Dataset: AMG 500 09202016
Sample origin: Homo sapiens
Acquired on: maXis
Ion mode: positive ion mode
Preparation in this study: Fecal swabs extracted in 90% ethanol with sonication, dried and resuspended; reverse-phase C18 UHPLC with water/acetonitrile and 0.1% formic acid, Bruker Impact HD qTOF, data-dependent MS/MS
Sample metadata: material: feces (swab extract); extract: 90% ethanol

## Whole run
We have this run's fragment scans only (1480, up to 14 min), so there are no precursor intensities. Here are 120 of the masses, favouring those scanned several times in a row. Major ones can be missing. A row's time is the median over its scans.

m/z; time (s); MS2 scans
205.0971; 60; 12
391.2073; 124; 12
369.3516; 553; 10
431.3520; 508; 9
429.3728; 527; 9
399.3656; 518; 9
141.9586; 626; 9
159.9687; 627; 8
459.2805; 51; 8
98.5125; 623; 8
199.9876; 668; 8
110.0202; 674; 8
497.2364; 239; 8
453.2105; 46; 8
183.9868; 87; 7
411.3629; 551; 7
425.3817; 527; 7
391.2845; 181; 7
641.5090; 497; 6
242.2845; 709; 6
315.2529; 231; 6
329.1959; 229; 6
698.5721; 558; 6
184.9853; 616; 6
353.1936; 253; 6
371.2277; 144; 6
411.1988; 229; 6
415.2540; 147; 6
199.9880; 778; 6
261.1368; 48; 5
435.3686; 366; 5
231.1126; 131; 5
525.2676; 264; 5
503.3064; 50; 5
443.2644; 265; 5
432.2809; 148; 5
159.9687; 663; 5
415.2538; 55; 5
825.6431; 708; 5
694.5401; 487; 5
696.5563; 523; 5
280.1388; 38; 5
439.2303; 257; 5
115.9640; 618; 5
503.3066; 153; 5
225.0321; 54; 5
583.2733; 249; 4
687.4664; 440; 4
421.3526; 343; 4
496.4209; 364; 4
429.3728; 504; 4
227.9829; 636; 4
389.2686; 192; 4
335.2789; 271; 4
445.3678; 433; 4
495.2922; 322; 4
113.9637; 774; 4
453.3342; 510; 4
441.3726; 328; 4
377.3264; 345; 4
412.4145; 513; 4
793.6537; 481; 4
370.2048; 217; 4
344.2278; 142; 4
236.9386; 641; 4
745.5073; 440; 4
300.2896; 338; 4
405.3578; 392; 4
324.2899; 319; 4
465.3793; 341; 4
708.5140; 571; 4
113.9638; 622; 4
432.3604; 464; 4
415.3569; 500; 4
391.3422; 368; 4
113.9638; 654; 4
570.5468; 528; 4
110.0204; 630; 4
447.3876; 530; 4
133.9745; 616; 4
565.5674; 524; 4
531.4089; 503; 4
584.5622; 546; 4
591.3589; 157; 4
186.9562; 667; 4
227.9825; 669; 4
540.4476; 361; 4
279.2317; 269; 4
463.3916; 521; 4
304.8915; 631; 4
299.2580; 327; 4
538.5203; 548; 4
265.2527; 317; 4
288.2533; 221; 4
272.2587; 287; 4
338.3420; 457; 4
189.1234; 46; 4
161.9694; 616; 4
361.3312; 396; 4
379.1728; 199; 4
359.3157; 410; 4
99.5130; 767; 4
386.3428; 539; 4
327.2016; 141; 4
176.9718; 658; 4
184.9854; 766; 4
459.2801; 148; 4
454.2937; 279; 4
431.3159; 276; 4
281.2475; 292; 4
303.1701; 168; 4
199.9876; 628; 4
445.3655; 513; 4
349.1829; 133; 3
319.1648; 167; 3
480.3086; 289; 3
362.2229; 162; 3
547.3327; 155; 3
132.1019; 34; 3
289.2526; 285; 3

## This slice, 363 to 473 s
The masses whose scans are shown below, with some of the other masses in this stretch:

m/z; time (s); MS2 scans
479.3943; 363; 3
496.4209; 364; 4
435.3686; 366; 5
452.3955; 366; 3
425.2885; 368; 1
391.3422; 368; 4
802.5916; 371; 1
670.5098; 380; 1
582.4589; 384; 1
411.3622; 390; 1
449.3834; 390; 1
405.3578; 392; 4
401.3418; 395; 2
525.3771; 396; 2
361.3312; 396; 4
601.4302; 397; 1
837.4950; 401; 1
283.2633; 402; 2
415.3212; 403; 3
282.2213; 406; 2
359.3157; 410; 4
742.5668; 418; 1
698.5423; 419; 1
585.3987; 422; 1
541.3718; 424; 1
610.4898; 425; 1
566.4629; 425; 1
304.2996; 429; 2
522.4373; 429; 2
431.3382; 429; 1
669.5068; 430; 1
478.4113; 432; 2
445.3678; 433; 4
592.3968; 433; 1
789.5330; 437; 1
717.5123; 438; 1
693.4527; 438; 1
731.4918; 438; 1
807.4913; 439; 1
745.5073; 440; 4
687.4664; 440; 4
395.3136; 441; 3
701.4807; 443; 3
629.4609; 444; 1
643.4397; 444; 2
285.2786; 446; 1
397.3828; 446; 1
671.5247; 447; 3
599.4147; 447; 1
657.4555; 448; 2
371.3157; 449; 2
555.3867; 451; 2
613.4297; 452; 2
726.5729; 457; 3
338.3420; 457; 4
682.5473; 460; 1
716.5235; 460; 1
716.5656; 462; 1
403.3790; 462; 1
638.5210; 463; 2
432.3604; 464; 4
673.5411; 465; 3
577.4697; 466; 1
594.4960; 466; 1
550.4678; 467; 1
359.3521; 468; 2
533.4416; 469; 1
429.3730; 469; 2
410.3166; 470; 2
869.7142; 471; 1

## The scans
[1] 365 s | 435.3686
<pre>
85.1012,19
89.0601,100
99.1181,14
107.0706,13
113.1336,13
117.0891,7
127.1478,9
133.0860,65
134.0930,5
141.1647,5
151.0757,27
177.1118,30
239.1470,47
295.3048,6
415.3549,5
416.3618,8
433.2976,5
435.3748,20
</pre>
Likely formula C24H50O6 ([M+H]+, ion C24H51O6+). Class: Organooxygen compounds.
Peaks: 151.0757 C9H11O2+ | 141.1647 C10H21+ | 127.1478 C9H19+ | 107.0706 C4H11O3+ | 85.1012 C6H13+
Chance of each structure for C24H50O6 [M+H]+: CCCCCCCCCCCCCCOCCOCCOCCOCCOCCO, p=0.47 | not listed, p=0.53

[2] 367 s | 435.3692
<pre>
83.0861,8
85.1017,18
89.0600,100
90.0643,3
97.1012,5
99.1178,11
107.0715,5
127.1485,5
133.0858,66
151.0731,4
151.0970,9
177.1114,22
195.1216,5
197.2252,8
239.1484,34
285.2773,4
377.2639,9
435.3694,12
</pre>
Likely formula C24H50O6 ([M+H]+, ion C24H51O6+). Class: Organooxygen compounds.
Peaks: 435.3694 C24H51O6+ (precursor) | 239.1484 C10H23O6+ (C14H28 lost) | 151.0970 C6H15O4+ | 127.1485 C9H19+ | 99.1178 C7H15+ | 97.1012 C7H13+ | 85.1017 C6H13+ | 83.0861 C6H11+
Chance of each structure for C24H50O6 [M+H]+: CCCCCCCCCCCCCCOCCOCCOCCOCCOCCO, p=0.47 | not listed, p=0.53

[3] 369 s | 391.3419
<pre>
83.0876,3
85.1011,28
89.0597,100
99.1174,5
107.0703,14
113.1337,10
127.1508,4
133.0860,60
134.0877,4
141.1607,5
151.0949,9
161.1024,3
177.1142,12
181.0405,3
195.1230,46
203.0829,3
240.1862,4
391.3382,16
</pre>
Likely formula C22H46O5 ([M+H]+, ion C22H47O5+).
Peaks: 391.3382 C22H47O5+ (precursor) | 195.1230 C8H19O5+ (C14H28 lost) | 107.0703 C4H11O3+ | 99.1174 C7H15+ | 85.1011 C6H13+
Chance of each structure for C22H46O5 [M+H]+: 2-[2-[2-(2-tetradecoxyethoxy)ethoxy]ethoxy]ethanol, CCCCCCCCCCCCCCOCCOCCOCCOCCO, p=0.48 | not listed, p=0.52

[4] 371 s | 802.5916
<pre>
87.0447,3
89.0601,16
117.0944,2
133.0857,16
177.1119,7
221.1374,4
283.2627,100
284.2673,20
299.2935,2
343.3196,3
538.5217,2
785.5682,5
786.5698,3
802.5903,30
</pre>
[M+NH4]+ of C40H80O14; a weak lead is CCCCCCCCCCCCCCCC(=O)OCCOCCOCCOCCOCCOCCOCCOCCOCCOCCOCCOCCO or something close to it. Class: Fatty Acyls.
Peaks: 802.5903 C40H84NO14+ (precursor) | 283.2627 C18H35O2+ | 177.1119 C8H17O4+ | 133.0857 C6H13O3+ | 89.0601 C4H9O2+
Chance of each structure for C40H80O14 [M+NH4]+: CCCCCCCCCCCCCCCC(=O)OCCOCCOCCOCCOCCOCCOCCOCCOCCOCCOCCOCCO, p=0.42 | not listed, p=0.58

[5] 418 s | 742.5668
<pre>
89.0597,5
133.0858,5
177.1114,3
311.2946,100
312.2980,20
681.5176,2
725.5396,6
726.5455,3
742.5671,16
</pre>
[M+NH4]+ of C38H76O12; a weak lead is CCCCCCCCCCCCCCCCCC(=O)OCCOCCOCCOCCOCCOCCOCCOCCOCCOCCO or something close to it. Class: Fatty Acyls.
Peaks: 742.5671 C38H80NO12+ (precursor) | 725.5396 C38H77O12+ (NH3 lost) | 311.2946 C20H39O2+ | 133.0858 C6H13O3+ | 89.0597 C4H9O2+

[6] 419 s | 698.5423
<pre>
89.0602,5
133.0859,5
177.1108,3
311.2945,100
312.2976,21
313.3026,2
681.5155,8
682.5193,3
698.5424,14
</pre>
Likely CCCCCCCCCCCCCCCCCC(=O)OCCOCCOCCOCCOCCOCCOCCOCCOCCO or a close isomer (C36H72O11, [M+NH4]+). Class: Fatty Acyls.
Peaks: 698.5424 C36H76NO11+ (precursor) | 681.5155 C36H73O11+ (NH3 lost) | 311.2945 C20H39O2+ | 133.0859 C6H13O3+ | 89.0602 C4H9O2+

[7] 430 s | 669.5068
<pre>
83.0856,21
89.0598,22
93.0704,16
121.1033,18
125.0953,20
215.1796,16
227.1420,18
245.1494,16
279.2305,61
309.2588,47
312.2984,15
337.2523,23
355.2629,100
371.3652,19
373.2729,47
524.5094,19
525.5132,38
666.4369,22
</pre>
By mass alone: 93.0704 C7H9+, 89.0598 C4H9O2+, 83.0856 C6H11+. Often a marker: 89.0598 (polyethylene glycol unit); isomers are possible. No confident formula. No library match.

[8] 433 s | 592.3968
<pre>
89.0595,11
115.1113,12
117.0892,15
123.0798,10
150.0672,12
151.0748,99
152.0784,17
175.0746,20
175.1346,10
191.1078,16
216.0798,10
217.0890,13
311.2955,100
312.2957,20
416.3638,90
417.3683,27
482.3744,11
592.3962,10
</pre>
Losses from the precursor: C6H8O6 to 416.3638. By mass alone: 89.0595 C4H9O2+. No confident formula. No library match.

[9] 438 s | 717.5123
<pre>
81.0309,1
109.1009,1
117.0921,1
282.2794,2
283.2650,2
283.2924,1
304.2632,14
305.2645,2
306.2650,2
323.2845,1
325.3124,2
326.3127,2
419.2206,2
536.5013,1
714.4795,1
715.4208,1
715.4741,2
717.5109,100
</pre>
By mass alone: 109.1009 C8H13+. No confident formula. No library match.

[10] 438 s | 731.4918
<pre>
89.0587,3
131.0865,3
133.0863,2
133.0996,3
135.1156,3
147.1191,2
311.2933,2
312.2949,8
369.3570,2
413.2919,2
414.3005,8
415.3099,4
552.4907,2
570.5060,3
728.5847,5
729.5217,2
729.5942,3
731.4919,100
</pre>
Best ion formula, uncertain: C37H72NaO12+. Another ion of the same compound would help confirm this.

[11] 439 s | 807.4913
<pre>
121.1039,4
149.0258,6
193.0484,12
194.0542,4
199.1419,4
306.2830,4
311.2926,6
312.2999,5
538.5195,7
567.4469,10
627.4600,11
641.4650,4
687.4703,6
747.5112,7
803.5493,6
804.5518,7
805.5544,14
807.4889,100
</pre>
No confident formula. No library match.

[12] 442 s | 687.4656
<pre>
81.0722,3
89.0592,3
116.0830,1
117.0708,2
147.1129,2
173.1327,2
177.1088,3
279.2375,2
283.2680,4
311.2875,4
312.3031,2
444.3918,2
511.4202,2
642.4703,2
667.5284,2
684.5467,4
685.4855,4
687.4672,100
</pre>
By mass alone: 173.1327 C13H17+, 147.1129 C6H15N2O2+. No confident formula. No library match.

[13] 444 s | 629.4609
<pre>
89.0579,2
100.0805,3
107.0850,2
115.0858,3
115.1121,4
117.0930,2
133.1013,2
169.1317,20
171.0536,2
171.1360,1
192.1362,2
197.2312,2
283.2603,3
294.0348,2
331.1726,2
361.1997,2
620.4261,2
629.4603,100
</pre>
By mass alone: 133.1013 C10H13+, 115.1121 C7H15O+. No confident formula. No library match.

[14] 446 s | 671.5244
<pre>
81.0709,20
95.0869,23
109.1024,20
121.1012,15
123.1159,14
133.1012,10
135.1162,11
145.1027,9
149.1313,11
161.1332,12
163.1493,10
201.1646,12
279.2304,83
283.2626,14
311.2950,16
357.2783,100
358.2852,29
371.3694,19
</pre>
Best ion formula, uncertain: C42H71O6+.
Peaks: 357.2783 C24H37O2+ | 311.2950 C20H39O2+ | 283.2626 C18H35O2+ | 201.1646 C15H21+ | 161.1332 C12H17+ | 135.1162 C10H15+ | 133.1012 C10H13+ | 121.1012 C9H13+ | 81.0709 C6H9+

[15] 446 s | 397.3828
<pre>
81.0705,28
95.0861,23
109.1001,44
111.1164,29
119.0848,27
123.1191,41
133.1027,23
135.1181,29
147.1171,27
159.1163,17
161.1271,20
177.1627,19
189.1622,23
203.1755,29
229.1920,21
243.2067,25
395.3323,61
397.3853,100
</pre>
Best ion formula, uncertain: C29H49+.

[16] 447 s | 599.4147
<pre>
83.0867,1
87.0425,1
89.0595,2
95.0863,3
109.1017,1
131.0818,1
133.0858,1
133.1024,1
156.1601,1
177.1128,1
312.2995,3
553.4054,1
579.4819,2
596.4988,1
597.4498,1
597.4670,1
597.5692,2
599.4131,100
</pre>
Best ion formula, uncertain: C33H59O9+.

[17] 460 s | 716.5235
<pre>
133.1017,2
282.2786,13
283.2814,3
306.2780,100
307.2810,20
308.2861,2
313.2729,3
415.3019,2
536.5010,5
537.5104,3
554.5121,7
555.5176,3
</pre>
Composition C39H75NO8P+; not identified further.

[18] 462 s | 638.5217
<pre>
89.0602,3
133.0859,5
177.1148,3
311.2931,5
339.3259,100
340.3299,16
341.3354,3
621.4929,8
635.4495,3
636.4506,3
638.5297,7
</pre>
Likely formula C34H68O9 ([M+NH4]+, ion C34H72NO9+).
Peaks: 621.4929 C34H69O9+ (NH3 lost) | 339.3259 C22H43O2+
Chance of each structure for C34H68O9 [M+NH4]+: CCCCCCCCCCCCCCCCCCCC(=O)OCCOCCOCCOCCOCCOCCOCCO (in silico), p=0.18 | CCCCCCCCC=CCCCCCCCCOCCOCCOCCOCCOCCOCCOCCOCCO, p=0.07 | not listed, p=0.75

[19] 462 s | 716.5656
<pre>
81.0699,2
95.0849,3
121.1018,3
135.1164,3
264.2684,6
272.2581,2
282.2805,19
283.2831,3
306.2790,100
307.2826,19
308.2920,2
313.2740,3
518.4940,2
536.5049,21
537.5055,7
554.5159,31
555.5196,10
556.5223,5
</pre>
Likely the lipid HexCer 34:1;O3 (C40H77NO9, [M+H]+).
Peaks: 554.5159 C34H68NO4+ (C6H10O5 lost) | 536.5049 C34H66NO3+ (C6H12O6 lost) | 306.2790 C20H36NO+ | 264.2684 C18H34N+

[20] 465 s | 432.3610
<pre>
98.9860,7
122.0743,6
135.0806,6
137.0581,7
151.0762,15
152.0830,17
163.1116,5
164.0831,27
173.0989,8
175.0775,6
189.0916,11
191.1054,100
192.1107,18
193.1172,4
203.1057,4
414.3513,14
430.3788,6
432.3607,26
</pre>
Losses from the precursor: H2O to 414.3513. By mass alone: 163.1116 C11H15O+, 135.0806 C9H11O+. No confident formula. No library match.

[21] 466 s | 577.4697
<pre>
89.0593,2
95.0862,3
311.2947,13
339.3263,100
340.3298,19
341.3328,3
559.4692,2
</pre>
Likely formula C32H64O8 ([M+H]+, ion C32H65O8+).
Peaks: 339.3263 C22H43O2+ | 311.2947 C20H39O2+
Chance of each structure for C32H64O8 [M+H]+: CCCCCCCCCCCCCCCCCCCC(=O)OCCOCCOCCOCCOCCOCCO (in silico), p=0.21 | not listed, p=0.79

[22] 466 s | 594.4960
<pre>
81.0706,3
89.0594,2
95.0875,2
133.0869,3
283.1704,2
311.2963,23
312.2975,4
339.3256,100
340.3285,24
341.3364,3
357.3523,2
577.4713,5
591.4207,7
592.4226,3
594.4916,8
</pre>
Appears at about the same time as scan 21, and the two masses fit one molecule, C32H64O8, as [M+H]+ there and [M+NH4]+ here. That would make the ion C32H68NO8+.

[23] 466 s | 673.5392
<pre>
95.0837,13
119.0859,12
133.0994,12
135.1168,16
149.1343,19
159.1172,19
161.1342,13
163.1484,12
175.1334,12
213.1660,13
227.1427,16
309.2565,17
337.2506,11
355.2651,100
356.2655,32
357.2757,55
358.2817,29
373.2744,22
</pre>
Composition C42H73O6+; not identified further.

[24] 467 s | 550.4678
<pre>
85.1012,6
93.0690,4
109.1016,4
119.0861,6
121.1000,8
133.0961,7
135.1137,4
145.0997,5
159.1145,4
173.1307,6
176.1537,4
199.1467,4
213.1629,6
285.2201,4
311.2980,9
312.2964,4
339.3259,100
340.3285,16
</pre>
Best ion formula, uncertain: C30H64NO7+. Another ion of the same compound would help confirm this. Much of the strong signal is not assigned to this ion.

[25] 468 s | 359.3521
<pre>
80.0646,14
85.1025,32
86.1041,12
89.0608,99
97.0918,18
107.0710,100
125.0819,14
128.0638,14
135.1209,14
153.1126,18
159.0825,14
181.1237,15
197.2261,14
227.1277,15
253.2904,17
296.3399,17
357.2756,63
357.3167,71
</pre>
Best ion formula, uncertain: C22H47O3+.

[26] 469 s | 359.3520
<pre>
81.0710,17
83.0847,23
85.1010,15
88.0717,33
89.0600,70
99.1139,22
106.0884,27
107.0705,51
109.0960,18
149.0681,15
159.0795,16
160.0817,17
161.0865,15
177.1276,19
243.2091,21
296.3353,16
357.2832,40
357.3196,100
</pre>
Composition C22H47O3+; not identified further. A better scan would help confirm this.

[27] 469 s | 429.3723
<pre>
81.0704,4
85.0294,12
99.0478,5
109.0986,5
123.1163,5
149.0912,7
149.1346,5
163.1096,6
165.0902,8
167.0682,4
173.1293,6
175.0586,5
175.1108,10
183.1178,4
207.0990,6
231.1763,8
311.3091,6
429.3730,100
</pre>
By mass alone: 81.0704 C6H9+. No confident formula. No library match.

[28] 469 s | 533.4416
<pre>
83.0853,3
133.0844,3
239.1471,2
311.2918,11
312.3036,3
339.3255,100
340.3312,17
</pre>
Likely formula C30H60O7 ([M+H]+, ion C30H61O7+). Class: Fatty Acyls.
Peaks: 339.3255 C22H43O2+ (C8H18O5 lost)
Chance of each structure for C30H60O7 [M+H]+: CCCCCCCCCCCCCCCCCCCC(=O)OCCOCCOCCOCCOCCO (in silico), p=0.22 | not listed, p=0.78

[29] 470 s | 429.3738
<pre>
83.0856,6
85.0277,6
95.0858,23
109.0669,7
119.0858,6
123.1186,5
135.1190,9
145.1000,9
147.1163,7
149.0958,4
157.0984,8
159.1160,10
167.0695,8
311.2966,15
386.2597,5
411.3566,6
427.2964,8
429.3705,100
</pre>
By mass alone: 149.0958 C10H13O+, 119.0858 C9H11+, 95.0858 C7H11+, 83.0856 C6H11+. No confident formula. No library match.

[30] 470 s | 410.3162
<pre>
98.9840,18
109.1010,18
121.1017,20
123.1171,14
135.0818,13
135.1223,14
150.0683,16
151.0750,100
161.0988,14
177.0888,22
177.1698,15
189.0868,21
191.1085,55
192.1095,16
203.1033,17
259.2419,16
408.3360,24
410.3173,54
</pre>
By mass alone: 123.1171 C9H15+, 121.1017 C9H13+, 109.1010 C8H13+. No confident formula. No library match.

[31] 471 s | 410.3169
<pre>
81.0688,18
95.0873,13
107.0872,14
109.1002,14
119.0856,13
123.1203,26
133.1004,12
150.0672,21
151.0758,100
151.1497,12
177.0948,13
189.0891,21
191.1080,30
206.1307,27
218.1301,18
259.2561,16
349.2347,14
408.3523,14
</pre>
By mass alone: 151.0758 C9H11O2+, 119.0856 C9H11+. No confident formula. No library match.

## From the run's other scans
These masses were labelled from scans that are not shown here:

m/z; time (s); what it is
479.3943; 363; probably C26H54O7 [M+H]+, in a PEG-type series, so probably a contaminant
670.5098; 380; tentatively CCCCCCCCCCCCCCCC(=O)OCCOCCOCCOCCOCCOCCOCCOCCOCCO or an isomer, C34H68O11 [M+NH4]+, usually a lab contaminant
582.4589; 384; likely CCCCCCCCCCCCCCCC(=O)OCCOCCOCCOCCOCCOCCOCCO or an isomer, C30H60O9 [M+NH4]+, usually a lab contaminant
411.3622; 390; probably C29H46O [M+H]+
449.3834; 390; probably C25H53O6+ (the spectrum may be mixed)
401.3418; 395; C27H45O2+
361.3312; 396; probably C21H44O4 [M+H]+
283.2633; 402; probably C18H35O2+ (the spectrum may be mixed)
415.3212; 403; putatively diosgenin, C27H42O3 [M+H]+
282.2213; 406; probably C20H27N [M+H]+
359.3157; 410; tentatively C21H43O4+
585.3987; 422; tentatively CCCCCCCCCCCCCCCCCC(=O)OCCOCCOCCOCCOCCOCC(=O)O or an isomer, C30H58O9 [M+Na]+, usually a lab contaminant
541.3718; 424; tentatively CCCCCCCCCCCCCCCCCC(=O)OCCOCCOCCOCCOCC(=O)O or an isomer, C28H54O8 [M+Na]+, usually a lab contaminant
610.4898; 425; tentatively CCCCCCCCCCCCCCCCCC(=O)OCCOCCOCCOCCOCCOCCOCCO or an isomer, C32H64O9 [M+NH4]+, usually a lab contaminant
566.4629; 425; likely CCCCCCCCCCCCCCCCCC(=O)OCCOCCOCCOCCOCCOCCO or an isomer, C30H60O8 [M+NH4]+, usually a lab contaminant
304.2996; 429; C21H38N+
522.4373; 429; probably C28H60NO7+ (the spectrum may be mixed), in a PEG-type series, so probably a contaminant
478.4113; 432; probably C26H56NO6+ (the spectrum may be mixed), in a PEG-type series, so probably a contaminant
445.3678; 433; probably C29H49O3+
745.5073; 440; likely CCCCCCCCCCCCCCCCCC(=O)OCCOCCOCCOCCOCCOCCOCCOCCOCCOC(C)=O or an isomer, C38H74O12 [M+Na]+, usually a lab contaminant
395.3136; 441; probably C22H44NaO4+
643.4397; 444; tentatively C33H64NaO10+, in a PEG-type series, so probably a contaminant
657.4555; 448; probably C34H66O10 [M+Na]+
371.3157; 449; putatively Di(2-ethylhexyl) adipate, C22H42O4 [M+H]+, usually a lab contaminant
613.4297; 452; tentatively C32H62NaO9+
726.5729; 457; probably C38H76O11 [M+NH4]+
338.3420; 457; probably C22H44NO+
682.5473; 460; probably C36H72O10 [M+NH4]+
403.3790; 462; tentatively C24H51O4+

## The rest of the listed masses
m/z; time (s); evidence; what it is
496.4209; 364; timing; probably [M+NH4]+ of the molecule that gives 479.3943 (C26H54O7), in a PEG-type series, so probably a contaminant
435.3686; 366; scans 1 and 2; probably C24H50O6 [M+H]+, in a PEG-type series, so probably a contaminant
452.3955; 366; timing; probably [M+NH4]+ of the molecule that gives 435.3686 (C24H50O6), in a PEG-type series, so probably a contaminant
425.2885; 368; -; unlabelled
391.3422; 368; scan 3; probably C22H46O5 [M+H]+, in a PEG-type series, so probably a contaminant
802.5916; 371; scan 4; tentatively CCCCCCCCCCCCCCCC(=O)OCCOCCOCCOCCOCCOCCOCCOCCOCCOCCOCCOCCO or an isomer, C40H80O14 [M+NH4]+, usually a lab contaminant
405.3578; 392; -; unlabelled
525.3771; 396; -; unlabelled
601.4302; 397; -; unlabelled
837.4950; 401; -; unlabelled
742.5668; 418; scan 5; tentatively CCCCCCCCCCCCCCCCCC(=O)OCCOCCOCCOCCOCCOCCOCCOCCOCCOCCO or an isomer, C38H76O12 [M+NH4]+, usually a lab contaminant
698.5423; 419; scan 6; likely CCCCCCCCCCCCCCCCCC(=O)OCCOCCOCCOCCOCCOCCOCCOCCOCCO or an isomer, C36H72O11 [M+NH4]+, usually a lab contaminant
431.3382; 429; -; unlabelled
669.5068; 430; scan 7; unlabelled
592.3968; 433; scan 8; unlabelled
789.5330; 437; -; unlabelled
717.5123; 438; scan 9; unlabelled
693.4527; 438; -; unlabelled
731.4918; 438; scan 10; tentatively C37H72NaO12+, in a PEG-type series, so probably a contaminant
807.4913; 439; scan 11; unlabelled
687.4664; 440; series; likely an ethoxylated polymer, one of a series 44.026 Da apart in neutral mass
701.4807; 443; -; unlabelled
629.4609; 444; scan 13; unlabelled
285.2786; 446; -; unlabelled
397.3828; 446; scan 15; tentatively C29H49+
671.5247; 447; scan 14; tentatively C42H71O6+
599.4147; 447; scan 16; tentatively C33H59O9+, in a PEG-type series, so probably a contaminant
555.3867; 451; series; likely an ethoxylated polymer, one of a series 44.026 Da apart in neutral mass
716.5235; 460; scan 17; probably C39H75NO8P+
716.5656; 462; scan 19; likely HexCer 34:1;O3, C40H77NO9 [M+H]+
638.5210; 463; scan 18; probably C34H68O9 [M+NH4]+
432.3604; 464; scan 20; unlabelled
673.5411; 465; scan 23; probably C42H73O6+
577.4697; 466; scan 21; probably C32H64O8 [M+H]+
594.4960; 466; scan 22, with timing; probably [M+NH4]+ of the molecule that gives 577.4697 (C32H64O8)
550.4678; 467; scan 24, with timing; probably [M+NH4]+ of the molecule that gives 533.4416 (C30H60O7)
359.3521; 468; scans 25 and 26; tentatively C22H47O3+
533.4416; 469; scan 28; probably C30H60O7 [M+H]+
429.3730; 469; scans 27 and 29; unlabelled
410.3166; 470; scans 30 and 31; unlabelled
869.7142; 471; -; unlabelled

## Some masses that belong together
- At 363 s, 2 masses probably come from one molecule, C26H54O7, in a PEG-type series, so probably a contaminant: 479.3943 [M+H]+ and 496.4209 [M+NH4]+.
- At 366 s, 2 masses probably come from one molecule, C24H50O6, in a PEG-type series, so probably a contaminant: 435.3686 [M+H]+ and 452.3955 [M+NH4]+.
- At 466 s, 2 masses probably come from one molecule, C32H64O8: 577.4697 [M+H]+ and 594.4960 [M+NH4]+.
- At 469 s, 2 masses probably come from one molecule, C30H60O7: 533.4416 [M+H]+ and 550.4678 [M+NH4]+.